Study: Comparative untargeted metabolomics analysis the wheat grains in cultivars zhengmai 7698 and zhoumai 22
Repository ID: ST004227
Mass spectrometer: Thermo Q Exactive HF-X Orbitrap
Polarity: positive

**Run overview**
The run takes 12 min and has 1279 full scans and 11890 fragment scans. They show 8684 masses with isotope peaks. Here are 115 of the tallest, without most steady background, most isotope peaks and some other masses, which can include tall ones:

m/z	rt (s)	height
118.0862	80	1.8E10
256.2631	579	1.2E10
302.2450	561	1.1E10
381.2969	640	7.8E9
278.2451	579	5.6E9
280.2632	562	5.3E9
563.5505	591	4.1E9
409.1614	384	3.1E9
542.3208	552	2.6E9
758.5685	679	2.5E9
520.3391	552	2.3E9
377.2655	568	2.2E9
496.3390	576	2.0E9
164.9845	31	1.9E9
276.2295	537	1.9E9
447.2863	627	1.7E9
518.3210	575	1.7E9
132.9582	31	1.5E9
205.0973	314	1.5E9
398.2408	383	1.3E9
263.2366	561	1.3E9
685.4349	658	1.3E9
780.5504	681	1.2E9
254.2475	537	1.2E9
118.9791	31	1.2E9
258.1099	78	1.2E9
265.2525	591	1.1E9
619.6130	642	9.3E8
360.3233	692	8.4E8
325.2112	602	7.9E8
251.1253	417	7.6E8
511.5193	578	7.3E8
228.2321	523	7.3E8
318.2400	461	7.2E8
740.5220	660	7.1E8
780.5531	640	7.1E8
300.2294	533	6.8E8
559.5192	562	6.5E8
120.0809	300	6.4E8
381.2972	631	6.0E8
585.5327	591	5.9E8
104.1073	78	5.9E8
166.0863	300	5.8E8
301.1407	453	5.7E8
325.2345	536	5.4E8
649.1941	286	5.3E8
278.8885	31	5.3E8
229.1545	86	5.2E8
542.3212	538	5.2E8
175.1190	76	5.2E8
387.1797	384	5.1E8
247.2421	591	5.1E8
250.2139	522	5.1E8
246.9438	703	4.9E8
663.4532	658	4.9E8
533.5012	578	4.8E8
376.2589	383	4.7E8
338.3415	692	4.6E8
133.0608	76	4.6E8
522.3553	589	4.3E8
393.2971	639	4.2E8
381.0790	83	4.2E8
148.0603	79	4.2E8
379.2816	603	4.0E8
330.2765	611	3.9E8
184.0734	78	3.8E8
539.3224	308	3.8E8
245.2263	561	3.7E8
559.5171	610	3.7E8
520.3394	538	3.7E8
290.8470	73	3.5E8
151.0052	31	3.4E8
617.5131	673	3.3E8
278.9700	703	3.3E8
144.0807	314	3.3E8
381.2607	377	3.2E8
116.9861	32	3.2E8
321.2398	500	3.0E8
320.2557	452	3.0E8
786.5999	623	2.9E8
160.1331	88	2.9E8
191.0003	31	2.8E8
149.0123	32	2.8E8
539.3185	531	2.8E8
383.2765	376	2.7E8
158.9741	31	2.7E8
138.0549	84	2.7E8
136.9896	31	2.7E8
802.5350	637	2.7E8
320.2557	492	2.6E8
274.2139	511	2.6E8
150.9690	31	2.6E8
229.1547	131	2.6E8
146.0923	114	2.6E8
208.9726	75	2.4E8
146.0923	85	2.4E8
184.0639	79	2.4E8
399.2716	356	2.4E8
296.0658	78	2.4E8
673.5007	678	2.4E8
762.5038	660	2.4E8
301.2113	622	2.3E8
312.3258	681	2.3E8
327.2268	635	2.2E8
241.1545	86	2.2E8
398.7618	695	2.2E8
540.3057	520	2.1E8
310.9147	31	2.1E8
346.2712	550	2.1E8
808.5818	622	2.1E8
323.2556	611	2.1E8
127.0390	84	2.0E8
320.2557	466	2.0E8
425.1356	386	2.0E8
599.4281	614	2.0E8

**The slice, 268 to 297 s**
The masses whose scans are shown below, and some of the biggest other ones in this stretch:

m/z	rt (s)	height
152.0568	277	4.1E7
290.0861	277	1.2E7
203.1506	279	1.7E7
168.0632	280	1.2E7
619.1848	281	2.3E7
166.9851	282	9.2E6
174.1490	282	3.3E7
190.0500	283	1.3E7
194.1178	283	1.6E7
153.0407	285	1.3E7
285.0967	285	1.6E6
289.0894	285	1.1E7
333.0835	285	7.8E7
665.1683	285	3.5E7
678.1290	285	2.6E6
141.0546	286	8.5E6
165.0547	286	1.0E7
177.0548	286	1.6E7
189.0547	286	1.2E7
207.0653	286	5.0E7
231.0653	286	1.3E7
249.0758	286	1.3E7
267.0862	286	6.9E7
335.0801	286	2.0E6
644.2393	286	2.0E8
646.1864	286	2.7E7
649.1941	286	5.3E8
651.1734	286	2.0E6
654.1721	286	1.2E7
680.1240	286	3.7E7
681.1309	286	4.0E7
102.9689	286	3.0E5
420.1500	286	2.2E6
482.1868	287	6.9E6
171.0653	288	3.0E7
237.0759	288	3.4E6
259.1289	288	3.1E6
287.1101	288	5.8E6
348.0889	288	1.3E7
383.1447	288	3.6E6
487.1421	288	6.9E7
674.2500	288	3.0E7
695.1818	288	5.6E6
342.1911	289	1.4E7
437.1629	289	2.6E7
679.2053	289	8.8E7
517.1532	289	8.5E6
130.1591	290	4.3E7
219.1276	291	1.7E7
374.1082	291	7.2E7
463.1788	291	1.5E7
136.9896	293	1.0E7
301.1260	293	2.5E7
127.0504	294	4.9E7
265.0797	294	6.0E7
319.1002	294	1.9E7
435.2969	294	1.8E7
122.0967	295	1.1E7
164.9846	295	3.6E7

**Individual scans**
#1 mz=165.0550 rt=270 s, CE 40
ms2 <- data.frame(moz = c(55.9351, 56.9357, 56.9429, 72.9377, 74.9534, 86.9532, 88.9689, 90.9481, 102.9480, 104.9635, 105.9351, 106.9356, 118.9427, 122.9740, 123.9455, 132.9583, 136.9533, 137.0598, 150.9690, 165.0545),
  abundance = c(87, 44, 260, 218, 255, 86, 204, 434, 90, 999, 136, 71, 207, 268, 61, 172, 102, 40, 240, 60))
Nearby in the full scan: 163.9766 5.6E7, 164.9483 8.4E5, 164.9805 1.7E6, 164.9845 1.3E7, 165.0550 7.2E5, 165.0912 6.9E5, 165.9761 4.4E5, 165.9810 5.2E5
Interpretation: Likely inorganic or metal-containing ion. The spectrum may be mixed.

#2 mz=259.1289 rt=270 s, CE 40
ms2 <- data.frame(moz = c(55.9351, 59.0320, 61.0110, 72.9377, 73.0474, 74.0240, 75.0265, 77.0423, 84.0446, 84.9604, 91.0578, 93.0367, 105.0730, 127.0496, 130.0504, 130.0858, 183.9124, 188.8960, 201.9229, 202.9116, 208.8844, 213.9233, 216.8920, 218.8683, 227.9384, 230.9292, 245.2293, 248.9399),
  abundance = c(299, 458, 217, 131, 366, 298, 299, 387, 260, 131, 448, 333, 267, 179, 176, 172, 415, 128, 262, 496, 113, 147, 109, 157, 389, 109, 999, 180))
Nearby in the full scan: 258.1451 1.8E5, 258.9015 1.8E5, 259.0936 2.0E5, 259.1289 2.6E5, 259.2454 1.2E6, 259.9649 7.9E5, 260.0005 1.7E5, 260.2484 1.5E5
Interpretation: Tentative composition C11H19N2O5+. This scan alone may not settle the call. Some main peaks are unassigned, so the spectrum may be mixed. The spectrum may be mixed.

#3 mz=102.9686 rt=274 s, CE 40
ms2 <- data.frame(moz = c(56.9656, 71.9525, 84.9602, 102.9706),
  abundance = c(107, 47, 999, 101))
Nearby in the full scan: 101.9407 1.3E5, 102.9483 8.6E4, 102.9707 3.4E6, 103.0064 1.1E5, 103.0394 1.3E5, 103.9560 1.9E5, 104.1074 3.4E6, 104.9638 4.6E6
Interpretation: Likely inorganic or metal-containing ion.

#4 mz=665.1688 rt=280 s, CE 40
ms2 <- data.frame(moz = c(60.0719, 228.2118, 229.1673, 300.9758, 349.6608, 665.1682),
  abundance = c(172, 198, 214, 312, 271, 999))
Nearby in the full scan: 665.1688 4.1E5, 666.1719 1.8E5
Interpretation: Tentative composition C25H38KO18+. This ion alone may not settle the call.

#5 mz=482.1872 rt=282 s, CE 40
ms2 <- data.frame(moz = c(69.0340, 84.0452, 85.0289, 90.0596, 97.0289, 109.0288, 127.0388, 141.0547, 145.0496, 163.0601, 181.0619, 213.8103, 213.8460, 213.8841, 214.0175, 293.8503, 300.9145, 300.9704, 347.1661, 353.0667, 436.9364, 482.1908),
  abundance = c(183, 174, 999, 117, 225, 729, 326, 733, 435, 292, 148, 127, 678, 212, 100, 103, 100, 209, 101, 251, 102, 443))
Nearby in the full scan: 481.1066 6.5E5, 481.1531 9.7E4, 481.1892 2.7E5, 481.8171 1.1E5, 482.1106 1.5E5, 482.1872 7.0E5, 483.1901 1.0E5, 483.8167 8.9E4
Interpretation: Ion C19H32NO13+, likely [M+NH4]+ of C19H28O13; structure open.
Peak assignments: 482.1908 = C19H32NO13+ (precursor); 163.0601 = C6H11O5+; 145.0496 = C6H9O4+; 141.0547 = C7H9O3+; 127.0388 = C6H7O3+; 109.0288 = C6H5O2+; 97.0289 = C5H5O2+; 85.0289 = C4H5O2+; 69.0340 = C4H5O+

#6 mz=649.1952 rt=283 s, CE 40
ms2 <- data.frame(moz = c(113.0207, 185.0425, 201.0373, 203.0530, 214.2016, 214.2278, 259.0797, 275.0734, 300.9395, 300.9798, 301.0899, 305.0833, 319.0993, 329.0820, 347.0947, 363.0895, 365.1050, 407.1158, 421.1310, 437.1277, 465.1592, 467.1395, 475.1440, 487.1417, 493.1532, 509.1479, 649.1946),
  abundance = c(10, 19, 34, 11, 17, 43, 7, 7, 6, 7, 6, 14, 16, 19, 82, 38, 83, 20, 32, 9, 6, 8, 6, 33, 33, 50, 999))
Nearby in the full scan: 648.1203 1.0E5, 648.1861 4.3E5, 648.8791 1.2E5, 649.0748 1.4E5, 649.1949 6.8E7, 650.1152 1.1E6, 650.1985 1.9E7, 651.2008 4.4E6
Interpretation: Appears at about the same time as scan 4, and the two masses fit one molecule, C25H38O18, as [M+K]+ there and [M+Na]+ here. [M+Na]+ of C25H38O18; a weak lead is COc1cc(OC2OC(COC3OC(COC4OC(CO)C(O)C(O)C4O)C(O)C(O)C3O)C(O)C(O)C2O)ccc1O or something close to it.
Peak assignments: 649.1946 = C25H38NaO18+ (precursor); 509.1479 = C18H30NaO15+; 493.1532 = C18H30NaO14+; 487.1417 = C19H28NaO13+; 465.1592 = C17H30NaO13+; 437.1277 = C15H26NaO13+; 421.1310 = C15H26NaO12+; 407.1158 = C14H24NaO12+; 365.1050 = C12H22NaO11+; 363.0895 = C12H20NaO11+; 347.0947 = C12H20NaO10+; 329.0820 = C21H13O4+; 301.0899 = C11H18NaO8+; 300.9798 = C8H6NaO11+; 275.0734 = C9H16NaO8+; 259.0797 = C9H16NaO7+; 203.0530 = C6H12NaO6+; 201.0373 = C6H10NaO6+; 185.0425 = C6H10NaO5+; 113.0207 = C3H6NaO3+

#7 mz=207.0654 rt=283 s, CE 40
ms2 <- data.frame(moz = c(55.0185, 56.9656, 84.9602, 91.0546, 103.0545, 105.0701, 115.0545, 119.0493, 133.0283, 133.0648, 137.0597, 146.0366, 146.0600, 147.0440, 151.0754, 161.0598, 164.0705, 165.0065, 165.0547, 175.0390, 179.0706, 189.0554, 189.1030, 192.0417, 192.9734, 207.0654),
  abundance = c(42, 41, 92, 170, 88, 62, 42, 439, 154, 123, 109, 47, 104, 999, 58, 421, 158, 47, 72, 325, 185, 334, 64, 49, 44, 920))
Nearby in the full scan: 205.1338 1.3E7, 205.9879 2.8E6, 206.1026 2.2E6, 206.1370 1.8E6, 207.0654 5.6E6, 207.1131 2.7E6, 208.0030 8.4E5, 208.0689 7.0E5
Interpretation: Composition C11H11O4+; not identified further.
Peak assignments: 207.0654 = C11H11O4+ (precursor); 189.0554 = C11H9O3+ (H2O lost); 179.0706 = C10H11O3+ (CO lost); 175.0390 = C10H7O3+ (CH4O lost); 165.0547 = C9H9O3+ (C2H2O lost); 161.0598 = C10H9O2+ (CH2O2 lost); 151.0754 = C9H11O2+ (C2O2 lost); 147.0440 = C9H7O2+ (C2H4O2 lost); 137.0597 = C8H9O2+ (C3H2O2 lost); 133.0648 = C9H9O+ (C2H2O3 lost); 133.0283 = C8H5O2+ (C3H6O2 lost); 119.0493 = C8H7O+ (C3H4O3 lost); 115.0545 = C9H7+ (C2H4O4 lost); 105.0701 = C8H9+; 103.0545 = C8H7+; 91.0546 = C7H7+; 55.0185 = C3H3O+

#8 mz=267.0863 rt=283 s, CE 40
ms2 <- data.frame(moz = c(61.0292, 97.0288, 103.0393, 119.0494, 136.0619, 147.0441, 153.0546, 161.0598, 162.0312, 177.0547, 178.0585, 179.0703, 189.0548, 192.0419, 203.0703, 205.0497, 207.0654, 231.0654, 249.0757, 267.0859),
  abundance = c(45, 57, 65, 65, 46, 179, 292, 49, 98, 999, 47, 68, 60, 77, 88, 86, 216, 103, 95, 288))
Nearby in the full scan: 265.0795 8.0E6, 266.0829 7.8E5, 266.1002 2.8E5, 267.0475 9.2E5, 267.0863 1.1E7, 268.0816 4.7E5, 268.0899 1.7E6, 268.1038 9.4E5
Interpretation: Composition C13H15O6+; not identified further.
Peak assignments: 267.0859 = C13H15O6+ (precursor); 249.0757 = C13H13O5+ (H2O lost); 231.0654 = C13H11O4+ (2 H2O lost); 207.0654 = C11H11O4+ (C2H4O2 lost); 205.0497 = C11H9O4+ (C2H6O2 lost); 203.0703 = C12H11O3+ (CH2O2 + H2O lost); 189.0548 = C11H9O3+ (C2H6O3 lost); 179.0703 = C10H11O3+ (C3H4O3 lost); 177.0547 = C10H9O3+ (C3H6O3 lost); 161.0598 = C10H9O2+; 153.0546 = C8H9O3+; 147.0441 = C9H7O2+; 119.0494 = C8H7O+; 103.0393 = C4H7O3+; 97.0288 = C5H5O2+; 61.0292 = C2H5O2+

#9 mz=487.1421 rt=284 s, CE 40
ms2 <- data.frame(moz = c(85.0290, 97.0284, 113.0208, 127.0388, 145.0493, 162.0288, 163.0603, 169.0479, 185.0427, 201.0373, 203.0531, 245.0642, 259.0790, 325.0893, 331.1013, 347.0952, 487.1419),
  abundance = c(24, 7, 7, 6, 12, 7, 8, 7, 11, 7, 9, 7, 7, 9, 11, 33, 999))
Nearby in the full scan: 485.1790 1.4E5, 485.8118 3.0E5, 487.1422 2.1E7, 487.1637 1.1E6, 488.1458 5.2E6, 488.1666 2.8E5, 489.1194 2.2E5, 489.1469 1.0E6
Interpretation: Appears at about the same time as scan 5, and together they fit one molecule, C19H28O13, as [M+NH4]+ there and [M+Na]+ here. The ion is then C19H28NaO13+.
Peak assignments: 487.1419 = C19H28NaO13+ (precursor); 347.0952 = C12H20NaO10+; 331.1013 = C12H20NaO9+; 325.0893 = C13H18NaO8+; 259.0790 = C9H16NaO7+; 245.0642 = C8H14NaO7+; 203.0531 = C6H12NaO6+; 201.0373 = C6H10NaO6+; 185.0427 = C6H10NaO5+; 169.0479 = C6H10NaO4+; 163.0603 = C6H11O5+; 162.0288 = C7H7NaO3+•; 145.0493 = C6H9O4+; 127.0388 = C6H7O3+; 113.0208 = C3H6NaO3+; 97.0284 = C5H5O2+; 85.0290 = C4H5O2+

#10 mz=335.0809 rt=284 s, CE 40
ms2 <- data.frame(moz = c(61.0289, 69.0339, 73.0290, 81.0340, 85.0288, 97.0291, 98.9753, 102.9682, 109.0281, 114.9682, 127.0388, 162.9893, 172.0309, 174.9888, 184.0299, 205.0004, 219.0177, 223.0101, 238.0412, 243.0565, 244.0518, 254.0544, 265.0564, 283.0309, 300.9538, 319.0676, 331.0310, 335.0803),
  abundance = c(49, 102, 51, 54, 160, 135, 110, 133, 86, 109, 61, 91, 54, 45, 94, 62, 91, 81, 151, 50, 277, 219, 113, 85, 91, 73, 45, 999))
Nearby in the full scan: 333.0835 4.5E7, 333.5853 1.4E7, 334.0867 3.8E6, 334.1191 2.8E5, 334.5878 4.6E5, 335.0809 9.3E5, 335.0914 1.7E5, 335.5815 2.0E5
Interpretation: Fragments with one fitting formula: 97.0291 C5H5O2+, 85.0288 C4H5O2+, 81.0340 C5H5O+, 73.0290 C3H5O2+, 69.0339 C4H5O+, 61.0289 C2H5O2+. No confident formula. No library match. The spectrum may be mixed.

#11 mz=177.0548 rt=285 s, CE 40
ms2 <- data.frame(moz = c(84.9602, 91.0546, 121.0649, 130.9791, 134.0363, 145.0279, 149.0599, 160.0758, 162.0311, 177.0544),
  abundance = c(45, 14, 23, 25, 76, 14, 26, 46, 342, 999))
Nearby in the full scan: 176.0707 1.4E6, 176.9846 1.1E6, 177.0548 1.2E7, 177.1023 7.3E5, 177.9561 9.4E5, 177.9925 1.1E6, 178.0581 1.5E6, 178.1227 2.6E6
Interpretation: Composition C10H9O3+; not identified further.
Peak assignments: 177.0544 = C10H9O3+ (precursor); 162.0311 = C9H6O3+•; 149.0599 = C9H9O2+ (CO lost); 145.0279 = C9H5O2+ (CH4O lost); 134.0363 = C8H6O2+•; 121.0649 = C8H9O+ (C2O2 lost); 91.0546 = C7H7+ (C3H2O3 lost)

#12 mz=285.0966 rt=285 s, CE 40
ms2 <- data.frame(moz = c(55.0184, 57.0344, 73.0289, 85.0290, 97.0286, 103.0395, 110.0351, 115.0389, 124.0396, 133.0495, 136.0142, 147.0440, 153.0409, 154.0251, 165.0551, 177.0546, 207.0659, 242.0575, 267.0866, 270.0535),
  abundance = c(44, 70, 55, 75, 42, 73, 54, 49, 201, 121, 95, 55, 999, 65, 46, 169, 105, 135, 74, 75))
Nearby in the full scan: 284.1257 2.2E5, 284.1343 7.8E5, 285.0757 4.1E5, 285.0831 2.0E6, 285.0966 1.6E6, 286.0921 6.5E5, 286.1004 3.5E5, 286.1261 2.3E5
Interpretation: Composition C13H17O7+; not identified further. Possibly formed in the source. The spectrum may be mixed.

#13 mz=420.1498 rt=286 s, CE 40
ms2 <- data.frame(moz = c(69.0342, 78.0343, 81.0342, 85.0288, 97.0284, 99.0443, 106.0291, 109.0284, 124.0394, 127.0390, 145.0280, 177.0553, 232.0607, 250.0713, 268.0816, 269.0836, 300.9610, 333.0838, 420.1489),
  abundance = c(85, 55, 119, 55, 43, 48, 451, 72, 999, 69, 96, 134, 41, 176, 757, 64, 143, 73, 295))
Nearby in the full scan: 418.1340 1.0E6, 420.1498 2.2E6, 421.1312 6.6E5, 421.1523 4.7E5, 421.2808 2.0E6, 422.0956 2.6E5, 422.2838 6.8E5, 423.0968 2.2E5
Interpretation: Ion C17H26NO11+, likely [M+H]+ of C17H25NO11; structure open. Likely class: Fatty Acyls.
Structure candidates for C17H25NO11 [M+H]+, most likely first: O=C(OCC1OC(OCC(O)C(O)C(O)CO)C(O)C(O)C1O)c1cccnc1 (in silico), p=0.16; O=C(OCC1OC(OC(C(O)CO)C(O)CO)C(O)C(O)C1O)c1cccnc1 (in silico), p=0.03; O=C(OCC1OC(OC(CO)C(O)C(O)CO)C(O)C(O)C1O)c1cccnc1 (in silico), p=0.03; other, p=0.78
Peak assignments: 420.1489 = C17H26NO11+ (precursor); 333.0838 = C13H17O10+ (C4H9NO lost); 268.0816 = C12H14NO6+; 177.0553 = C10H9O3+; 145.0280 = C9H5O2+; 127.0390 = C6H7O3+; 124.0394 = C6H6NO2+; 109.0284 = C6H5O2+; 106.0291 = C6H4NO+; 99.0443 = C5H7O2+; 97.0284 = C5H5O2+; 85.0288 = C4H5O2+; 81.0342 = C5H5O+; 78.0343 = C5H4N+; 69.0342 = C4H5O+

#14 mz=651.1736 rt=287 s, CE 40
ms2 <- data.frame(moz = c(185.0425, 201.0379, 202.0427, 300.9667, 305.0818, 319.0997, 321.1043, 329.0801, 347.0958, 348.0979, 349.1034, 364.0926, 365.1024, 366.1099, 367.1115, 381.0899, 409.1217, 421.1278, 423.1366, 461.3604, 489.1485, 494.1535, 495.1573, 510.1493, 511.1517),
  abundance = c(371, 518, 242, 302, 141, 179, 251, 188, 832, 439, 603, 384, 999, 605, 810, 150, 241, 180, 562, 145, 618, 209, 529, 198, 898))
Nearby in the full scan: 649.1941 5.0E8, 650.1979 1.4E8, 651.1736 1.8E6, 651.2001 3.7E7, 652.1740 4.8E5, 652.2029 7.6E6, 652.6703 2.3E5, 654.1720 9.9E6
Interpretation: No confident formula. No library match. The spectrum may be mixed.

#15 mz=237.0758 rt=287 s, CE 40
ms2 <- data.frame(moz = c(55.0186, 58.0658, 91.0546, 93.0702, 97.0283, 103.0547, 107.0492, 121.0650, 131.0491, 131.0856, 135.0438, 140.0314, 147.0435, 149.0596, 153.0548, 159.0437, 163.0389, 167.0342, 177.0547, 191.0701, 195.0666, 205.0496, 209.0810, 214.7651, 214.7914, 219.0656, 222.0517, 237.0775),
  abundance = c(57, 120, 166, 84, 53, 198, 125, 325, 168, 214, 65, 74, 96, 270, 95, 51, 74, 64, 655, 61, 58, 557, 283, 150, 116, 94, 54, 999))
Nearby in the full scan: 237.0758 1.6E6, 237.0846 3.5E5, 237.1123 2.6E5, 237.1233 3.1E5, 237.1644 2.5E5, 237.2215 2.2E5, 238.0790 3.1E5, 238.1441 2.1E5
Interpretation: Composition C12H13O5+; not identified further.
Peak assignments: 237.0775 = C12H13O5+ (precursor); 219.0656 = C12H11O4+ (H2O lost); 209.0810 = C11H13O4+ (CO lost); 205.0496 = C11H9O4+ (CH4O lost); 195.0666 = C10H11O4+ (C2H2O lost); 191.0701 = C11H11O3+ (CH2O2 lost); 177.0547 = C10H9O3+ (C2H4O2 lost); 167.0342 = C8H7O4+ (C4H6O lost); 163.0389 = C9H7O3+ (C3H6O2 lost); 159.0437 = C10H7O2+ (C2H6O3 lost); 153.0548 = C8H9O3+ (C4H4O2 lost); 149.0596 = C9H9O2+ (C3H4O3 lost); 147.0435 = C9H7O2+ (C3H6O3 lost); 135.0438 = C8H7O2+; 131.0856 = C10H11+; 131.0491 = C9H7O+; 121.0650 = C8H9O+; 107.0492 = C7H7O+; 103.0547 = C8H7+; 97.0283 = C5H5O2+; 93.0702 = C7H9+; 91.0546 = C7H7+; 55.0186 = C3H3O+

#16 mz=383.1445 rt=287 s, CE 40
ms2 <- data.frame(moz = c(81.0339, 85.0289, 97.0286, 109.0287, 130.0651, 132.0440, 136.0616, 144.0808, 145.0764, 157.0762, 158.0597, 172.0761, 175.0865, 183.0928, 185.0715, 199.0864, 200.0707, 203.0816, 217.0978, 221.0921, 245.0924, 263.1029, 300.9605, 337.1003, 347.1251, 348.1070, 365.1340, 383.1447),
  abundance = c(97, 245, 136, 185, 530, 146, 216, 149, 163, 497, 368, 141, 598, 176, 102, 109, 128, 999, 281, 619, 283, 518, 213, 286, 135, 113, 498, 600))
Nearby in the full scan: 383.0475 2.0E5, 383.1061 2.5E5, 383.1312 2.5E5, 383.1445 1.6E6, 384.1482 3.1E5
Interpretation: Ion C17H23N2O8+, likely [M+H]+ of C17H22N2O8; structure open.
Peak assignments: 383.1447 = C17H23N2O8+ (precursor); 365.1340 = C17H21N2O7+ (H2O lost); 347.1251 = C17H19N2O6+ (2 H2O lost); 263.1029 = C13H15N2O4+; 245.0924 = C13H13N2O3+; 221.0921 = C11H13N2O3+; 217.0978 = C12H13N2O2+; 203.0816 = C11H11N2O2+; 200.0707 = C12H10NO2+; 199.0864 = C12H11N2O+; 185.0715 = C11H9N2O+; 183.0928 = C12H11N2+; 175.0865 = C10H11N2O+; 172.0761 = C11H10NO+; 158.0597 = C10H8NO+; 157.0762 = C10H9N2+; 145.0764 = C9H9N2+; 144.0808 = C10H10N+; 136.0616 = C4H10NO4+; 132.0440 = C8H6NO+; 130.0651 = C9H8N+; 109.0287 = C6H5O2+; 97.0286 = C5H5O2+; 85.0289 = C4H5O2+; 81.0339 = C5H5O+

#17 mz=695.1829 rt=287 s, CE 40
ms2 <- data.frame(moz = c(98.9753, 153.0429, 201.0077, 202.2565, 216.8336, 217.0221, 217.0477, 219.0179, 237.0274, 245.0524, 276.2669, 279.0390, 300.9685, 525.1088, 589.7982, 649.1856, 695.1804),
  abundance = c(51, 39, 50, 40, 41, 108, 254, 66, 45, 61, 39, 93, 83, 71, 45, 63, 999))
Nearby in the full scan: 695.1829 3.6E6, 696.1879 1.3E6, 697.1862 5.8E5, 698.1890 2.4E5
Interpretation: Tentative composition C26H40KO19+. This ion alone may not settle the call.

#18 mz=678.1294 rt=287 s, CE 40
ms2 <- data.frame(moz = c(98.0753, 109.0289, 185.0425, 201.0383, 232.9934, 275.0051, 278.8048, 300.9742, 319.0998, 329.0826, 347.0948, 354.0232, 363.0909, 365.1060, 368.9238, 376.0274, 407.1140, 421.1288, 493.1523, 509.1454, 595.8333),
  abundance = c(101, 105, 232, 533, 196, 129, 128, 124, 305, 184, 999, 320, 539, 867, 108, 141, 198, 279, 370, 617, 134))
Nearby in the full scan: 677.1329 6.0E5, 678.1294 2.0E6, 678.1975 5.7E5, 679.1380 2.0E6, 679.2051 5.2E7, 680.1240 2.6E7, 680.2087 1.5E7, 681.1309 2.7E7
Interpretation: Neutral losses: C12H20O10 to 354.0232. Fragments with one fitting formula: 109.0289 C6H5O2+. No confident formula. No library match.

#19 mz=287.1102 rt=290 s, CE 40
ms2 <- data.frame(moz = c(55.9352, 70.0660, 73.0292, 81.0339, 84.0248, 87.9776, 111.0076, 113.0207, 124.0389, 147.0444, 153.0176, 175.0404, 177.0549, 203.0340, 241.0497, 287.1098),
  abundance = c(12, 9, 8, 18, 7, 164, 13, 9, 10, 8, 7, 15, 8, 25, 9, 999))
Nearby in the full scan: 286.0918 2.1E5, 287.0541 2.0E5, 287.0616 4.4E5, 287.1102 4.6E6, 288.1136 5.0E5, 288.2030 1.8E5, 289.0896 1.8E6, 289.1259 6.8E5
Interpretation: Tentative composition C11H20NaO7+. Possibly formed in the source.
Peak assignments: 287.1098 = C11H20NaO7+ (precursor); 177.0549 = C10H9O3+; 147.0444 = C9H7O2+; 113.0207 = C3H6NaO3+; 111.0076 = C5H3O3+; 81.0339 = C5H5O+; 73.0292 = C3H5O2+

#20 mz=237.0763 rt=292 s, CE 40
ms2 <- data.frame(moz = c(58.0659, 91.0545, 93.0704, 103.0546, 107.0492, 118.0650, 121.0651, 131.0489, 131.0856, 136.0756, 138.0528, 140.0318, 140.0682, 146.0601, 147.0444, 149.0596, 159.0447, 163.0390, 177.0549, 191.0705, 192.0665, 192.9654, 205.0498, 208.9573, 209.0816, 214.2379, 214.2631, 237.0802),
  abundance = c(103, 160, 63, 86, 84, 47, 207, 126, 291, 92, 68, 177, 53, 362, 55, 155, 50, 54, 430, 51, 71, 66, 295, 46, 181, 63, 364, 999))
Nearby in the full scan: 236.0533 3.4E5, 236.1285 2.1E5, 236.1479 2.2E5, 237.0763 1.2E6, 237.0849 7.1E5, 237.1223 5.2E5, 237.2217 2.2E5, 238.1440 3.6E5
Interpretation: Neutral losses: CO to 209.0816, CH4O to 205.0498, C2H4O2 to 177.0549. Fragments with one fitting formula: 131.0856 C10H11+, 121.0651 C8H9O+, 118.0650 C8H8N+, 103.0546 C8H7+, 93.0704 C7H9+, 91.0545 C7H7+, 58.0659 C3H8N+. Often a marker: 91.0545 (benzyl or tropylium); isomers are possible. No confident formula. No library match. The spectrum may be mixed.

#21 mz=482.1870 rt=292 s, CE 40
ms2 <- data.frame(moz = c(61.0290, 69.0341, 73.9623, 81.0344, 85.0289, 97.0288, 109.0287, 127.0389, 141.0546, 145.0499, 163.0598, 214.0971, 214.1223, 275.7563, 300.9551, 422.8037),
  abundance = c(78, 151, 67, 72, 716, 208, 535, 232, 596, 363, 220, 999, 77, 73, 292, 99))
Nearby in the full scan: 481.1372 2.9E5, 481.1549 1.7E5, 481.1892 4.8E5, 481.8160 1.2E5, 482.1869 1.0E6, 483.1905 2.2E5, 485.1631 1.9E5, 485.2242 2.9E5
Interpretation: Ion C19H32NO13+, likely [M+NH4]+ of C19H28O13; structure open.
Peak assignments: 214.1223 = C14H16NO+; 163.0598 = C6H11O5+; 145.0499 = C6H9O4+; 141.0546 = C7H9O3+; 127.0389 = C6H7O3+; 109.0287 = C6H5O2+; 97.0288 = C5H5O2+; 85.0289 = C4H5O2+; 81.0344 = C5H5O+; 69.0341 = C4H5O+; 61.0290 = C2H5O2+

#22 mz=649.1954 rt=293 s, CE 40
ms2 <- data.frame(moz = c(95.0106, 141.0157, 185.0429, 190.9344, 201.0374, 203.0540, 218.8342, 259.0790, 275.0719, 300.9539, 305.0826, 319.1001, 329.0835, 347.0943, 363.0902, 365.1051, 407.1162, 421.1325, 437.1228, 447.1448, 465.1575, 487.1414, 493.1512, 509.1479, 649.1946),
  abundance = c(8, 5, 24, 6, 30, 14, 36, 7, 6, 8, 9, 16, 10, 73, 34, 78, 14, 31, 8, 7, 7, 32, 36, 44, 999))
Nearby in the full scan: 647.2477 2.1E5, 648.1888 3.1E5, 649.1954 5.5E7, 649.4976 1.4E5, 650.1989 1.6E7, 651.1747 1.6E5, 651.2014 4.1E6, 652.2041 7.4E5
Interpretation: This mass peaks at the same time as that of scan 4, and together they fit one molecule, C25H38O18, as [M+K]+ there and [M+Na]+ here. [M+Na]+ of C25H38O18; a weak lead is COc1cc(OC2OC(COC3OC(COC4OC(CO)C(O)C(O)C4O)C(O)C(O)C3O)C(O)C(O)C2O)ccc1O or something close to it.
Peak assignments: 649.1946 = C25H38NaO18+ (precursor); 509.1479 = C18H30NaO15+; 487.1414 = C19H28NaO13+; 465.1575 = C17H30NaO13+; 421.1325 = C15H26NaO12+; 407.1162 = C14H24NaO12+; 365.1051 = C12H22NaO11+; 363.0902 = C12H20NaO11+; 347.0943 = C12H20NaO10+; 319.1001 = C11H20NaO9+; 305.0826 = C19H13O4+; 275.0719 = C18H11O3+; 259.0790 = C9H16NaO7+; 203.0540 = C6H12NaO6+; 201.0374 = C6H10NaO6+; 185.0429 = C6H10NaO5+; 141.0157 = C4H6NaO4+; 95.0106 = C3H4NaO2+

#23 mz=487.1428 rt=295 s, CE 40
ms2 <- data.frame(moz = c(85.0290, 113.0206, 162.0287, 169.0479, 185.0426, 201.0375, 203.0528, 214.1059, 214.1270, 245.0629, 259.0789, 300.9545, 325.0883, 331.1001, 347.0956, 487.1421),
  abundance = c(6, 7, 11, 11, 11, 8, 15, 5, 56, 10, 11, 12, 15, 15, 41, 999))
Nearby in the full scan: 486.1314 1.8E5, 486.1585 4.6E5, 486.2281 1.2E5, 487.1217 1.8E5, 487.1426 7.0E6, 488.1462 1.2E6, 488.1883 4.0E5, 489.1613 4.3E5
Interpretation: This mass peaks at the same time as that of scan 5, and together they fit one molecule, C19H28O13, as [M+NH4]+ there and [M+Na]+ here. The ion is then C19H28NaO13+.
Peak assignments: 487.1421 = C19H28NaO13+ (precursor); 347.0956 = C12H20NaO10+; 331.1001 = C12H20NaO9+; 259.0789 = C9H16NaO7+; 245.0629 = C8H14NaO7+; 203.0528 = C6H12NaO6+; 201.0375 = C6H10NaO6+; 185.0426 = C6H10NaO5+; 169.0479 = C6H10NaO4+; 162.0287 = C7H7NaO3+•; 113.0206 = C3H6NaO3+; 85.0290 = C4H5O2+

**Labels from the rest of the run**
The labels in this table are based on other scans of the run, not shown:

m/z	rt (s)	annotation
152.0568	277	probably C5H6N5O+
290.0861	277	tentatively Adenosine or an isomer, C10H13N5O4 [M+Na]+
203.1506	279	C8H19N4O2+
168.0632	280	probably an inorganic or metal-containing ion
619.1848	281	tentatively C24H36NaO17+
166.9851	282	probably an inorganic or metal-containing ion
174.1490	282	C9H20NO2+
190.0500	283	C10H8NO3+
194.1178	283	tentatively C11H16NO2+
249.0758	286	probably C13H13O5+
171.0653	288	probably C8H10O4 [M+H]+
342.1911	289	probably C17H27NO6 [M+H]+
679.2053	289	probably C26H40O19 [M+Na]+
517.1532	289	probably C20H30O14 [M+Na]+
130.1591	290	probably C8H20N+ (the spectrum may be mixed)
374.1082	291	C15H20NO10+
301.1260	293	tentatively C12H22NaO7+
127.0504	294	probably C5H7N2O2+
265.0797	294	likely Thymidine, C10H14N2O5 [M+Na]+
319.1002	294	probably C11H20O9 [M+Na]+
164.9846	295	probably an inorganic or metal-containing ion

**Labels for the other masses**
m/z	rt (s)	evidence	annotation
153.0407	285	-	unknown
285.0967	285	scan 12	probably C13H17O7+ (the spectrum may be mixed)
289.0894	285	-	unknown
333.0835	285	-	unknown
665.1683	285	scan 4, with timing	probably [M+K]+ of the molecule that gives 649.1941 (C25H38O18)
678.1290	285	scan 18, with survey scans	probably an isotope peak of 676.1298
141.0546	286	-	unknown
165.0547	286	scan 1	probably an inorganic or metal-containing ion
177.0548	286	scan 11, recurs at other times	C10H9O3+ (perhaps background, or a peak's tail)
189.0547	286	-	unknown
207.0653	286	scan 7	C11H11O4+
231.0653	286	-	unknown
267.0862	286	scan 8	C13H15O6+
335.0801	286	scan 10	unknown
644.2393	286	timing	probably [M+NH4]+ of the molecule that gives 649.1941 (C25H38O18)
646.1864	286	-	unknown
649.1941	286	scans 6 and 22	tentatively COc1cc(OC2OC(COC3OC(COC4OC(CO)C(O)C(O)C4O)C(O)C(O)C3O)C(O)C(O)C2O)ccc1O or an isomer, C25H38O18 [M+Na]+
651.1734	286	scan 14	unknown
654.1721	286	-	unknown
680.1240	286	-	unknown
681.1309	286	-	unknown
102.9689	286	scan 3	probably an inorganic or metal-containing ion
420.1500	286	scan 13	probably C17H25NO11 [M+H]+
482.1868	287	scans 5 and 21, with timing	probably [M+NH4]+ of the molecule that gives 487.1421 (C19H28O13)
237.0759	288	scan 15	C12H13O5+
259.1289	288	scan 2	tentatively C11H19N2O5+ (the spectrum may be mixed)
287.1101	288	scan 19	tentatively C11H20NaO7+
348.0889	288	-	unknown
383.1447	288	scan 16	probably C17H22N2O8 [M+H]+
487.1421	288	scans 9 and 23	probably C19H28O13 [M+Na]+
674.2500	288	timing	probably [M+NH4]+ of the molecule that gives 679.2053 (C26H40O19)
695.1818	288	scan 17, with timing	probably [M+K]+ of the molecule that gives 679.2053 (C26H40O19)
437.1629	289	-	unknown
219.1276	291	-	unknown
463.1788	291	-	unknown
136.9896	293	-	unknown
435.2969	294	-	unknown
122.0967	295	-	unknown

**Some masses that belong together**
- At 286 s, 3 masses probably come from one molecule, tentatively COc1cc(OC2OC(COC3OC(COC4OC(CO)C(O)C(O)C4O)C(O)C(O)C3O)C(O)C(O)C2O)ccc1O or an isomer (C25H38O18): 649.1941 [M+Na]+, 644.2393 [M+NH4]+ and 665.1683 [M+K]+.
- At 288 s, 2 masses probably come from one molecule, C19H28O13: 487.1421 [M+Na]+ and 482.1868 [M+NH4]+.
- At 289 s, 3 masses probably come from one molecule, C26H40O19: 679.2053 [M+Na]+, 674.2500 [M+NH4]+ and 695.1818 [M+K]+.